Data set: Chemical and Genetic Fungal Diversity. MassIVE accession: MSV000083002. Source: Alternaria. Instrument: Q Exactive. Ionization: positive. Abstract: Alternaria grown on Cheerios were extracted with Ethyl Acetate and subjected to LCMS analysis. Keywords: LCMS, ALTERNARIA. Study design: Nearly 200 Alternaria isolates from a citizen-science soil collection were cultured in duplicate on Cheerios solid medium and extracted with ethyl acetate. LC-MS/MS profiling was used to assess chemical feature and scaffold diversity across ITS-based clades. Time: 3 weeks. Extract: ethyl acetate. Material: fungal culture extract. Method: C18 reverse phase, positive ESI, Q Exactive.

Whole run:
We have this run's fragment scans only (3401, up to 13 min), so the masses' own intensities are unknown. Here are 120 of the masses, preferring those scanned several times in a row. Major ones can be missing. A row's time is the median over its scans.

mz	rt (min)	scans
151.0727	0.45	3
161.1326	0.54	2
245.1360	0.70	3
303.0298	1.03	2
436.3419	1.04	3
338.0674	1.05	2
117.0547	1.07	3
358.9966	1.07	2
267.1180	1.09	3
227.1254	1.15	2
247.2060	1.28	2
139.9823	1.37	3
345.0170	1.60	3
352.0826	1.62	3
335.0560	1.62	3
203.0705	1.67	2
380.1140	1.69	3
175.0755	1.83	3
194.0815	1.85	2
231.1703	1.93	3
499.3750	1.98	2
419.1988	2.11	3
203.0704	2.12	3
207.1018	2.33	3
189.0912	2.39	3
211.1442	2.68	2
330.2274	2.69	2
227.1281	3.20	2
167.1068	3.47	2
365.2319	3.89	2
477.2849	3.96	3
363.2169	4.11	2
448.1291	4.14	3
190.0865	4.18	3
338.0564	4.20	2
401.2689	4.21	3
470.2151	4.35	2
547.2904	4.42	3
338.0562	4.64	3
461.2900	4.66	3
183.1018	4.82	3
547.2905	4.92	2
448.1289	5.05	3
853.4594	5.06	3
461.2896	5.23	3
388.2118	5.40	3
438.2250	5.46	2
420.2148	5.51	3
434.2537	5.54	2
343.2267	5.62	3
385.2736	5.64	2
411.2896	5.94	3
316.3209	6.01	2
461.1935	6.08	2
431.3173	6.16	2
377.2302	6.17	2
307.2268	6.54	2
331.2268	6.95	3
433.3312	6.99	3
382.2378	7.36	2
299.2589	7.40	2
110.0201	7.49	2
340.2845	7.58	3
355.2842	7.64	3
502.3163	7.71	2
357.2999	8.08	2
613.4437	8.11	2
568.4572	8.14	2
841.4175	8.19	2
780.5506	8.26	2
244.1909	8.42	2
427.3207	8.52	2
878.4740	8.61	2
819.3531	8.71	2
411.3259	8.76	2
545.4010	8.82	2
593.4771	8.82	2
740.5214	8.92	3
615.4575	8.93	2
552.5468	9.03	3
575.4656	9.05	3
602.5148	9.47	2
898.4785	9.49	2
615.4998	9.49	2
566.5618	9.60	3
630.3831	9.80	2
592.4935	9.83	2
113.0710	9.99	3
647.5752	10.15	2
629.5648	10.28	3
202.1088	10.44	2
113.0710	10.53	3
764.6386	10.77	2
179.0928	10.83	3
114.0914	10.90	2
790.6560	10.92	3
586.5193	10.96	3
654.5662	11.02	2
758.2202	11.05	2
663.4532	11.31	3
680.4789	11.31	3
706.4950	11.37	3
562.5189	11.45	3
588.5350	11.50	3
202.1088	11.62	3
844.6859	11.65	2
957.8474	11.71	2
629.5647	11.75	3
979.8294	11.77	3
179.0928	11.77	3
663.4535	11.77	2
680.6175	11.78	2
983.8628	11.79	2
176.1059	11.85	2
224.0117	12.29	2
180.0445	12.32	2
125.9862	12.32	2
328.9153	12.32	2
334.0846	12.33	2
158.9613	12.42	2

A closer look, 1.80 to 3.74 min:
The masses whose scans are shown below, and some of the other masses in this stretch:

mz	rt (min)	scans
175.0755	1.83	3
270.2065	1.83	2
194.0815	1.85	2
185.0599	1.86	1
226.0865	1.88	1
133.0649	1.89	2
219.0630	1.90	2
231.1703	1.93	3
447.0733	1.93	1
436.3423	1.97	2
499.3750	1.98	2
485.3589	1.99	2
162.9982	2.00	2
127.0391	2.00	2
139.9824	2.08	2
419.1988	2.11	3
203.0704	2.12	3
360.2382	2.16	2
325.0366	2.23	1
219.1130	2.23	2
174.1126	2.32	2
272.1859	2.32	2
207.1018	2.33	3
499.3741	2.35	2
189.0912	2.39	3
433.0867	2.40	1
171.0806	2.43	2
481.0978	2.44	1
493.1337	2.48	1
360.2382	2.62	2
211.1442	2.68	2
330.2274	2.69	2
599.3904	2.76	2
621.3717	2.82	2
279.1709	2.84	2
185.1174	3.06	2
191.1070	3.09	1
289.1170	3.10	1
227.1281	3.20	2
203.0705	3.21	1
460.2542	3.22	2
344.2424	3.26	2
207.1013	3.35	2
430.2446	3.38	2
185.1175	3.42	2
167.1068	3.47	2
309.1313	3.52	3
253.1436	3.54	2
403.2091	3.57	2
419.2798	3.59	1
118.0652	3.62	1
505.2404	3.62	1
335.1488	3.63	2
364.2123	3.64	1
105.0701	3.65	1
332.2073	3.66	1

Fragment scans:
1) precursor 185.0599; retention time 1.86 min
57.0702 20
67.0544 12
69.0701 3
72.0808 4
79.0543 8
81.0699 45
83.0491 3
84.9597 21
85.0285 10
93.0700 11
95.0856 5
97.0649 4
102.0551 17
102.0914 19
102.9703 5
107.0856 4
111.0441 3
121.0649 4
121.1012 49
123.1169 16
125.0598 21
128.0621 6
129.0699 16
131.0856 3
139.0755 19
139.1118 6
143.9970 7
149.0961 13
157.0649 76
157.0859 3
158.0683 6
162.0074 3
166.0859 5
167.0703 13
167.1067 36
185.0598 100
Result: C12H9O2+; most likely C12H8O2 as [M+H]+. No structure assigned.

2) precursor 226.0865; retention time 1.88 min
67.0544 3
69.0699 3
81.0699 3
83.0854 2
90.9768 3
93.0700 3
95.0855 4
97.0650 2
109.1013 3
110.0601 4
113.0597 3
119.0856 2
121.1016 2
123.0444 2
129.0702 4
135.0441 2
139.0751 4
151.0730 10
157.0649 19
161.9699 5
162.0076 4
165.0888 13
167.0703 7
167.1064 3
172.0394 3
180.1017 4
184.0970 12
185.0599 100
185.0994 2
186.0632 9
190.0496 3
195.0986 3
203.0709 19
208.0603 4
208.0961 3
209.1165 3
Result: Ion formula probably C14H12NO2+. A better scan would help confirm this. (p = 0.76).
Fragment ions:
- 157.0649 C11H9O+
- 185.0599 C12H9O2+

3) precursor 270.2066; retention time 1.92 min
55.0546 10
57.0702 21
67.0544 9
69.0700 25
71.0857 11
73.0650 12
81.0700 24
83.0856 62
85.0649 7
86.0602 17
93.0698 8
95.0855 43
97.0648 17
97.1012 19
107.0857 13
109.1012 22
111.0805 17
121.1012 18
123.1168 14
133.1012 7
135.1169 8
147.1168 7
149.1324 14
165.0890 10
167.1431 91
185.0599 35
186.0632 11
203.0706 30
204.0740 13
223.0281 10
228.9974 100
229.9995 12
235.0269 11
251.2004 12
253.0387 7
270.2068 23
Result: The ion is C15H28NO3+. (p = 0.96).
Fragment ions:
- 55.0546 C4H7+
- 57.0702 C4H9+
- 67.0544 C5H7+
- 69.0700 C5H9+
- 71.0857 C5H11+
- 73.0650 C4H9O+
- 81.0700 C6H9+
- 83.0856 C6H11+
- 85.0649 C5H9O+
- 86.0602 C4H8NO+
- 93.0698 C7H9+
- 95.0855 C7H11+
- 97.0648 C6H9O+
- 97.1012 C7H13+
- 107.0857 C8H11+
- 109.1012 C8H13+
- 111.0805 C7H11O+
- 123.1168 C9H15+
- 133.1012 C10H13+
- 135.1169 C10H15+
- 147.1168 C11H15+
- 149.1324 C11H17+
- 167.1431 C11H19O+
- 270.2068 C15H28NO3+ precursor

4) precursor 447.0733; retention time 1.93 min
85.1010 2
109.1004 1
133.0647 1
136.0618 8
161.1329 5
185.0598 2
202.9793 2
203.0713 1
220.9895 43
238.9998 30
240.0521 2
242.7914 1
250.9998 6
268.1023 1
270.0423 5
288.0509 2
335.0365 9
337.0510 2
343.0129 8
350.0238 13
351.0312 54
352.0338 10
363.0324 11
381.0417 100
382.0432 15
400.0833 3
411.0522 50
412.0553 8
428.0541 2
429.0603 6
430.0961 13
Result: Mass differences fit 2 H2O to 411.0522. Low-mass fragments fit 161.1329 C12H17+, 136.0618 C5H6N5+. Ranked ion formulas (unconfirmed): C20H16N4NaO5S+, score 0.16. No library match.

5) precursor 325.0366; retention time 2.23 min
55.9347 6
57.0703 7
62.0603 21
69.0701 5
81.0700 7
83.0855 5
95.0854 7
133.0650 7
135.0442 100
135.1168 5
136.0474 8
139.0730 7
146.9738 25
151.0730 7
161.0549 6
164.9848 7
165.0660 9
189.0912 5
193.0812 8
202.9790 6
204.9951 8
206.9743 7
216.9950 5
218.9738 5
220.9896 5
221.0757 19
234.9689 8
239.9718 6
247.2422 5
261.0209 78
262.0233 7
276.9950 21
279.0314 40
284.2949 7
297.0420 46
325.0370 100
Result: Likely metal adduct ion. (p = 0.57)

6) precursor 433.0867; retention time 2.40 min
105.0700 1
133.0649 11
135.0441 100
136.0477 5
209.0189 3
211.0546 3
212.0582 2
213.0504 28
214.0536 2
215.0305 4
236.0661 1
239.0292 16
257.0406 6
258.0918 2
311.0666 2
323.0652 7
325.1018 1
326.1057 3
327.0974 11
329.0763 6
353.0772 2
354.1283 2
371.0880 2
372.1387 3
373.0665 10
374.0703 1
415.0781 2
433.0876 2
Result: Mass differences fit C2H4O2 to 373.0665. Ranked ion formulas (unconfirmed): C19H17N2O10+, score 0.23. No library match.

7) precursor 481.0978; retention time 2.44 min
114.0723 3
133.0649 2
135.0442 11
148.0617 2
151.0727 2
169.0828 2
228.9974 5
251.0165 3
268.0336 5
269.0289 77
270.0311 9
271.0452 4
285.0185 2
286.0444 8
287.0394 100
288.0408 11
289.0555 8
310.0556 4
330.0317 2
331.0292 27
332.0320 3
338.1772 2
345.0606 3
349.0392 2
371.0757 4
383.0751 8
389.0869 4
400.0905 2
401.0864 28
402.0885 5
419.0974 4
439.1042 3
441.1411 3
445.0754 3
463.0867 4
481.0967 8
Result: Ranked ion formulas (unconfirmed): C15H22N4O12P+, score 0.13. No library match.

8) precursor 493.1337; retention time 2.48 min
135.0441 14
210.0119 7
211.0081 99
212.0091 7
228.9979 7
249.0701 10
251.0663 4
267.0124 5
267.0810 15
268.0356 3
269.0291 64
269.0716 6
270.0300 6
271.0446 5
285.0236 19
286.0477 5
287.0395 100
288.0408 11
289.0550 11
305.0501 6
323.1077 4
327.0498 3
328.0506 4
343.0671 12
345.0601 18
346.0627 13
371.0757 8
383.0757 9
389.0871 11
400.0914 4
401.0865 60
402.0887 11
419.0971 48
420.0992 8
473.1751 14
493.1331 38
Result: Ranked ion formulas (unconfirmed): C23H25O12+, score 0.88. Top candidate: [M+H]+ of C23H24O12. If C23H25O12+: assigned ions: 419.0971 C20H19O10+, 401.0865 C20H17O9+, 389.0871 C19H17O9+, 383.0757 C20H15O8+, 371.0757 C19H15O8+, 345.0601 C17H13O8+, 343.0671 C14H15O10+, 305.0501 C11H13O10+, 289.0550 C11H13O9+, 287.0395 C11H11O9+, 285.0236 C11H9O9+, 271.0446 C11H11O8+, 269.0291 C11H9O8+, 267.0810 C20H11O+, 228.9979 C8H5O8+, 211.0081 C5H7O9+, 135.0441 C8H7O2+. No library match.

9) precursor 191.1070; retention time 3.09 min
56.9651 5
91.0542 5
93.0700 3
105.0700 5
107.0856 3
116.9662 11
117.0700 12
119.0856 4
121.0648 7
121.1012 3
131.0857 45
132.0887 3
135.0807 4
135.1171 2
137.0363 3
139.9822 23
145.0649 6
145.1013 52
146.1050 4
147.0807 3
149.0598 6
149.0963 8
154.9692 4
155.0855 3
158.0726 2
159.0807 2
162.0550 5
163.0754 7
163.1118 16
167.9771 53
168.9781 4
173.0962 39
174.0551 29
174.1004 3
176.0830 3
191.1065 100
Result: The ion is C12H15O2+. (p = 1.00).
Fragment ions:
- 91.0542 C7H7+
- 93.0700 C7H9+
- 105.0700 C8H9+
- 107.0856 C8H11+
- 117.0700 C9H9+
- 119.0856 C9H11+
- 121.0648 C8H9O+
- 131.0857 C10H11+
- 135.0807 C9H11O+
- 135.1171 C10H15+
- 145.0649 C10H9O+
- 145.1013 C11H13+
- 147.0807 C10H11O+
- 149.0598 C9H9O2+
- 149.0963 C10H13O+
- 155.0855 C12H11+
- 159.0807 C11H11O+
- 163.0754 C10H11O2+
- 163.1118 C11H15O+
- 173.0962 C12H13O+
- 191.1065 C12H15O2+ precursor

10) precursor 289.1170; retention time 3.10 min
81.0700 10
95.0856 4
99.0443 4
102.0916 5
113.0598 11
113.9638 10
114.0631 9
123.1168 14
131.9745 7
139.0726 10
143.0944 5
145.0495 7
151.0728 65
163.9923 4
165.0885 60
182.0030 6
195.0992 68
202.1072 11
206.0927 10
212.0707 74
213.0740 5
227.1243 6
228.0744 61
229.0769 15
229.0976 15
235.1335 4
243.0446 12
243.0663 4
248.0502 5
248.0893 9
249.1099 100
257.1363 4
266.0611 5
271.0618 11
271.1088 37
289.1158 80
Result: Ion formula probably C13H18N2NaO4+. Another ion of the same compound would help confirm this. (p = 0.59).
Fragment ions:
- 81.0700 C6H9+
- 102.0916 C5H12NO+
- 113.0598 C6H9O2+
- 123.1168 C9H15+
- 139.0726 C6H12NaO2+
- 145.0495 C6H9O4+
- 151.0728 C7H12NaO2+
- 165.0885 C8H14NaO2+
- 195.0992 C9H16NaO3+
- 202.1072 C9H16NO4+
- 212.0707 C13H10NO2+
- 229.0976 C13H13N2O2+
- 248.0893 C11H15NNaO4+
- 249.1099 C12H18NaO4+
- 289.1158 C13H18N2NaO4+ precursor

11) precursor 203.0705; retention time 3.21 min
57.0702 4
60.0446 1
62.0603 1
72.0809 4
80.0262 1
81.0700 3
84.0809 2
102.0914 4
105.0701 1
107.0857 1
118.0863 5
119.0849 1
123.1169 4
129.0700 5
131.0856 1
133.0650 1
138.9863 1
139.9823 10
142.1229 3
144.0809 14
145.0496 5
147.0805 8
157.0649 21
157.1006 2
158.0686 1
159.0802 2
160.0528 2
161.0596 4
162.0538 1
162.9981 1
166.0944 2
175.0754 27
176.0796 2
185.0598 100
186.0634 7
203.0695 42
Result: C12H11O3+; most likely C12H10O3 as [M+H]+. No structure assigned. (p = 0.75).
Fragment ions:
- 129.0700 C10H9+
- 147.0805 C10H11O+
- 157.0649 C11H9O+
- 161.0596 C10H9O2+
- 175.0754 C11H11O2+
- 185.0598 C12H9O2+
- 203.0695 C12H11O3+ precursor

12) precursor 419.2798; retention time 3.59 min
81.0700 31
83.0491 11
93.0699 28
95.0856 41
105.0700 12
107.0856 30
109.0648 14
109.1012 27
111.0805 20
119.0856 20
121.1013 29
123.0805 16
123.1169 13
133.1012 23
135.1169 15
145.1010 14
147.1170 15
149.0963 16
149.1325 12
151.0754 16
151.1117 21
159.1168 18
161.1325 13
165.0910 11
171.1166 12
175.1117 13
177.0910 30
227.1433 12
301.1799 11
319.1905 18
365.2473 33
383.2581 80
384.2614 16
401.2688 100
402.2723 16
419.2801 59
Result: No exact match. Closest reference: Digitoxigenin, CC12CCC(O)CC1CCC1C2CCC2(C)C(C3=CC(=O)OC3)CCC12O ([M+H]+ 375.2530), shifted by +44.0262 (+C2H4O). That gives C25H38O5 ([M+H]+). The link is tentative.
Fragment ions:
- 81.0700 C6H9+
- 93.0699 C7H9+
- 95.0856 C7H11+
- 105.0700 C8H9+
- 107.0856 C8H11+
- 109.1012 C8H13+
- 119.0856 C9H11+
- 123.0805 C8H11O+
- 133.1012 C10H13+
- 135.1169 C10H15+
- 145.1010 C11H13+
- 147.1170 C11H15+
- 149.0963 C10H13O+
- 149.1325 C11H17+
- 151.1117 C10H15O+
- 159.1168 C12H15+
- 161.1325 C12H17+
- 171.1166 C13H15+
- 175.1117 C12H15O+
- 177.0910 C11H13O2+
- 227.1433 C16H19O+
- 301.1799 C19H25O3+
- 365.2473 C25H33O2+
- 383.2581 C25H35O3+
- 401.2688 C25H37O4+
- 419.2801 C25H39O5+ precursor

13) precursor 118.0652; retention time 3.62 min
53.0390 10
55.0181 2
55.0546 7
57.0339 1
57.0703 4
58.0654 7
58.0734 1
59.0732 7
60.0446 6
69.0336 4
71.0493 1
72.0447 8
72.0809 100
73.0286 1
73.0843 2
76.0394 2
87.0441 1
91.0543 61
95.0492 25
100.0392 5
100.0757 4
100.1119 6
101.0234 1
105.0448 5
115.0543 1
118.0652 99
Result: Ion formula probably C8H8N+.

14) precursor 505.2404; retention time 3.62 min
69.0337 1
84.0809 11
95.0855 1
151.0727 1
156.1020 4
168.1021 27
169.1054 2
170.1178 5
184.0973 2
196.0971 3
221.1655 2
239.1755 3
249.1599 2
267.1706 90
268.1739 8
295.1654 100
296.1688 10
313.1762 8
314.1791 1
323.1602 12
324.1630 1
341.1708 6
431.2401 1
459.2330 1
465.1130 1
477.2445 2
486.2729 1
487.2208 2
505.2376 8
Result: Low-mass fragments fit 168.1021 C9H14NO2+, 84.0809 C5H10N+. Ranked ion formulas (unconfirmed): C23H41N2O6S2+, score 0.41. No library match.

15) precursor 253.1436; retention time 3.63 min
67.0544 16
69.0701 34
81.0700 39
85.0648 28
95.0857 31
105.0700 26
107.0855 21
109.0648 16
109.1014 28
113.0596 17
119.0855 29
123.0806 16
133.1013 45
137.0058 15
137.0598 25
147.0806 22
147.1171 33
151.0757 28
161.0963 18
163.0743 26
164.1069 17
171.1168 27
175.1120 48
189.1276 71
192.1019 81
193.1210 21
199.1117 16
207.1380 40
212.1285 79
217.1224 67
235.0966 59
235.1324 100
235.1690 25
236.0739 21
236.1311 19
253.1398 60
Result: Mass differences fit H2O to 235.1324, 2 H2O to 217.1224, CH2O2 to 207.1380, CH2O2 + H2O to 189.1276. Low-mass fragments fit 151.0757 C9H11O2+, 147.1171 C11H15+, 137.0598 C8H9O2+, 133.1013 C10H13+, 123.0806 C8H11O+, 119.0855 C9H11+, 113.0596 C6H9O2+, 109.1014 C8H13+, 109.0648 C7H9O+, 107.0855 C8H11+, 105.0700 C8H9+, 95.0857 C7H11+, 85.0648 C5H9O+, 81.0700 C6H9+, 69.0701 C5H9+, 67.0544 C5H7+. Formula: undetermined. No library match.

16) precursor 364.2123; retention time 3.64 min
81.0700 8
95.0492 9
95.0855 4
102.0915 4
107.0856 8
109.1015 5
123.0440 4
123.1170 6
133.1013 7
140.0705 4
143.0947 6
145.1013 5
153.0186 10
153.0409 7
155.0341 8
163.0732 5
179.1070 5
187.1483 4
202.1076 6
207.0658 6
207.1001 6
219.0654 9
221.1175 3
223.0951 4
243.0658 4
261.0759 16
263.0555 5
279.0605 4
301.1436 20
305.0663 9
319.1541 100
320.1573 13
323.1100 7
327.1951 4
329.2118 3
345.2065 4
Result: C20H30NO5+; most likely C20H26O5 as [M+NH4]+. No structure assigned. (p = 0.77).
Fragment ions:
- 81.0700 C6H9+
- 95.0492 C6H7O+
- 107.0856 C8H11+
- 109.1015 C8H13+
- 123.0440 C7H7O2+
- 123.1170 C9H15+
- 133.1013 C10H13+
- 145.1013 C11H13+
- 153.0186 C7H5O4+
- 155.0341 C7H7O4+
- 179.1070 C11H15O2+
- 202.1076 C9H16NO4+
- 207.0658 C11H11O4+
- 219.0654 C12H11O4+
- 301.1436 C18H21O4+
- 319.1541 C18H23O5+

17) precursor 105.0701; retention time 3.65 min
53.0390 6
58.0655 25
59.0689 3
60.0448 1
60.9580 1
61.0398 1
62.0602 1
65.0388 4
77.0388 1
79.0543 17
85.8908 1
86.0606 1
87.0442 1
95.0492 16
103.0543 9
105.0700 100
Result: The ion is C8H9+.

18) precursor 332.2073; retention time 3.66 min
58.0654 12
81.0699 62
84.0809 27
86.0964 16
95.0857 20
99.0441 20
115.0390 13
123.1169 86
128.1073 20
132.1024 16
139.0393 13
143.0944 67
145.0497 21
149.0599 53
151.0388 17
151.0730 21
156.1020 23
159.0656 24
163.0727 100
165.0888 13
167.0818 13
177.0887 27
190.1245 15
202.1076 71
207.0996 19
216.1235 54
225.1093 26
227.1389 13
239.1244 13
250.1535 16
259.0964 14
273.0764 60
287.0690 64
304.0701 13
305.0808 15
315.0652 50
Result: Ion formula probably C16H30NO6+. Another ion of the same compound would help confirm this. (p = 0.82).
Fragment ions:
- 58.0654 C3H8N+
- 81.0699 C6H9+
- 84.0809 C5H10N+
- 86.0964 C5H12N+
- 95.0857 C7H11+
- 99.0441 C5H7O2+
- 115.0390 C5H7O3+
- 123.1169 C9H15+
- 128.1073 C7H14NO+
- 132.1024 C6H14NO2+
- 139.0393 C7H7O3+
- 145.0497 C6H9O4+
- 149.0599 C9H9O2+
- 151.0388 C8H7O3+
- 156.1020 C8H14NO2+
- 159.0656 C7H11O4+
- 202.1076 C9H16NO4+
- 216.1235 C10H18NO4+

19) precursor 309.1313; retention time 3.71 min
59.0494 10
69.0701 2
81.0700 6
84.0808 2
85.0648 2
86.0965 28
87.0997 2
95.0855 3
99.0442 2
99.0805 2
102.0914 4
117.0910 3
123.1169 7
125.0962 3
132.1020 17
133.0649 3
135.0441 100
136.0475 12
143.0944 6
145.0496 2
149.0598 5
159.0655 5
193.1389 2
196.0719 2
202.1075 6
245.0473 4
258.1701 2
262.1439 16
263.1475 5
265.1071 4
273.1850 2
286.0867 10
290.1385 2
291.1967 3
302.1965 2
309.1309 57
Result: Low-mass fragments fit 132.1020 C6H14NO2+, 123.1169 C9H15+, 86.0965 C5H12N+, 81.0700 C6H9+, 59.0494 C3H7O+. Formula: undetermined. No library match.

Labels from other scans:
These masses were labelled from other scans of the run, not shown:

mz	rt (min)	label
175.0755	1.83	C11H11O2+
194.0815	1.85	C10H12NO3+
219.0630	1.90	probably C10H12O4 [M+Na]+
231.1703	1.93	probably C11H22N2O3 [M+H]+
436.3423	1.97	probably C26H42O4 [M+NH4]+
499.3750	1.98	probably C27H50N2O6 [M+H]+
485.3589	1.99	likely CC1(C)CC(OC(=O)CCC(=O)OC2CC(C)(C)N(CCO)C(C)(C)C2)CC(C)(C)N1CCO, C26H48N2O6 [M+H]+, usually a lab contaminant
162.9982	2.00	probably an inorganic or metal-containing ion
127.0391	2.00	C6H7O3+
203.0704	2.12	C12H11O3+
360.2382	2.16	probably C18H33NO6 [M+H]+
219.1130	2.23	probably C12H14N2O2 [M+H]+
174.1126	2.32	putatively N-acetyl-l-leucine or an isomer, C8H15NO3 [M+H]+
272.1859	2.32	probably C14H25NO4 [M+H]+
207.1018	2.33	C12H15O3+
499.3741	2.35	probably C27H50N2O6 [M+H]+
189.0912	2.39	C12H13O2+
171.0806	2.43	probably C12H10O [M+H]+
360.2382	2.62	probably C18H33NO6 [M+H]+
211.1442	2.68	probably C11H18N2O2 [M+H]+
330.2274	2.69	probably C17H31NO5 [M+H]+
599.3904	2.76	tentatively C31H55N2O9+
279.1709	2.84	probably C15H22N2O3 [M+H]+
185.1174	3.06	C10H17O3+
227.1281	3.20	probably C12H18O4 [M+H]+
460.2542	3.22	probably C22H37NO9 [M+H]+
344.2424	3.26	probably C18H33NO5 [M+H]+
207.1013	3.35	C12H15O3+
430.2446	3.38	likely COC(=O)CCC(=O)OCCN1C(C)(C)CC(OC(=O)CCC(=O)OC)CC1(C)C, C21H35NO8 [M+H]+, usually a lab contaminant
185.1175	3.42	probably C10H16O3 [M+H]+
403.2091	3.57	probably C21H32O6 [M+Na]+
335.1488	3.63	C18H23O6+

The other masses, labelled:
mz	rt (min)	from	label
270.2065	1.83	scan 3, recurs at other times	C15H28NO3+ (perhaps background, or a peak's tail)
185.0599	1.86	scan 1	probably C12H8O2 [M+H]+
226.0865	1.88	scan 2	tentatively C14H12NO2+
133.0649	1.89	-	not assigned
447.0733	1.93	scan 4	not assigned
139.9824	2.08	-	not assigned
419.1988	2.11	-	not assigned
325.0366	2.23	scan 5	probably a metal adduct ion
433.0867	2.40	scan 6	not assigned
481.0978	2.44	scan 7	not assigned
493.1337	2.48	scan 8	not assigned
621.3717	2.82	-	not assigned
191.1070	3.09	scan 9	C12H15O2+
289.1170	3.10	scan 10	tentatively C13H18N2NaO4+
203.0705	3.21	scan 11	probably C12H10O3 [M+H]+
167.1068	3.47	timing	probably [M+H-H2O]+ of the molecule that gives 185.1175 (C10H16O3)
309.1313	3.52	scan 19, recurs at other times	not assigned (perhaps background, or a peak's tail)
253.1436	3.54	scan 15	not assigned
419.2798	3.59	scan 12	probably C25H38O5 [M+H]+
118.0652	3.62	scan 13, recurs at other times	tentatively C8H8N+ (perhaps background, or a peak's tail)
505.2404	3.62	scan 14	not assigned
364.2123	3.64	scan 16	probably C20H26O5 [M+NH4]+
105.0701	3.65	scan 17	probably C8H9+
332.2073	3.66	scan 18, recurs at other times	tentatively C16H30NO6+ (perhaps background, or a peak's tail)

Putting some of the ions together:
- At 3.42 min, 2 masses probably come from one molecule, C10H16O3: 185.1175 [M+H]+ and 167.1068 [M+H-H2O]+.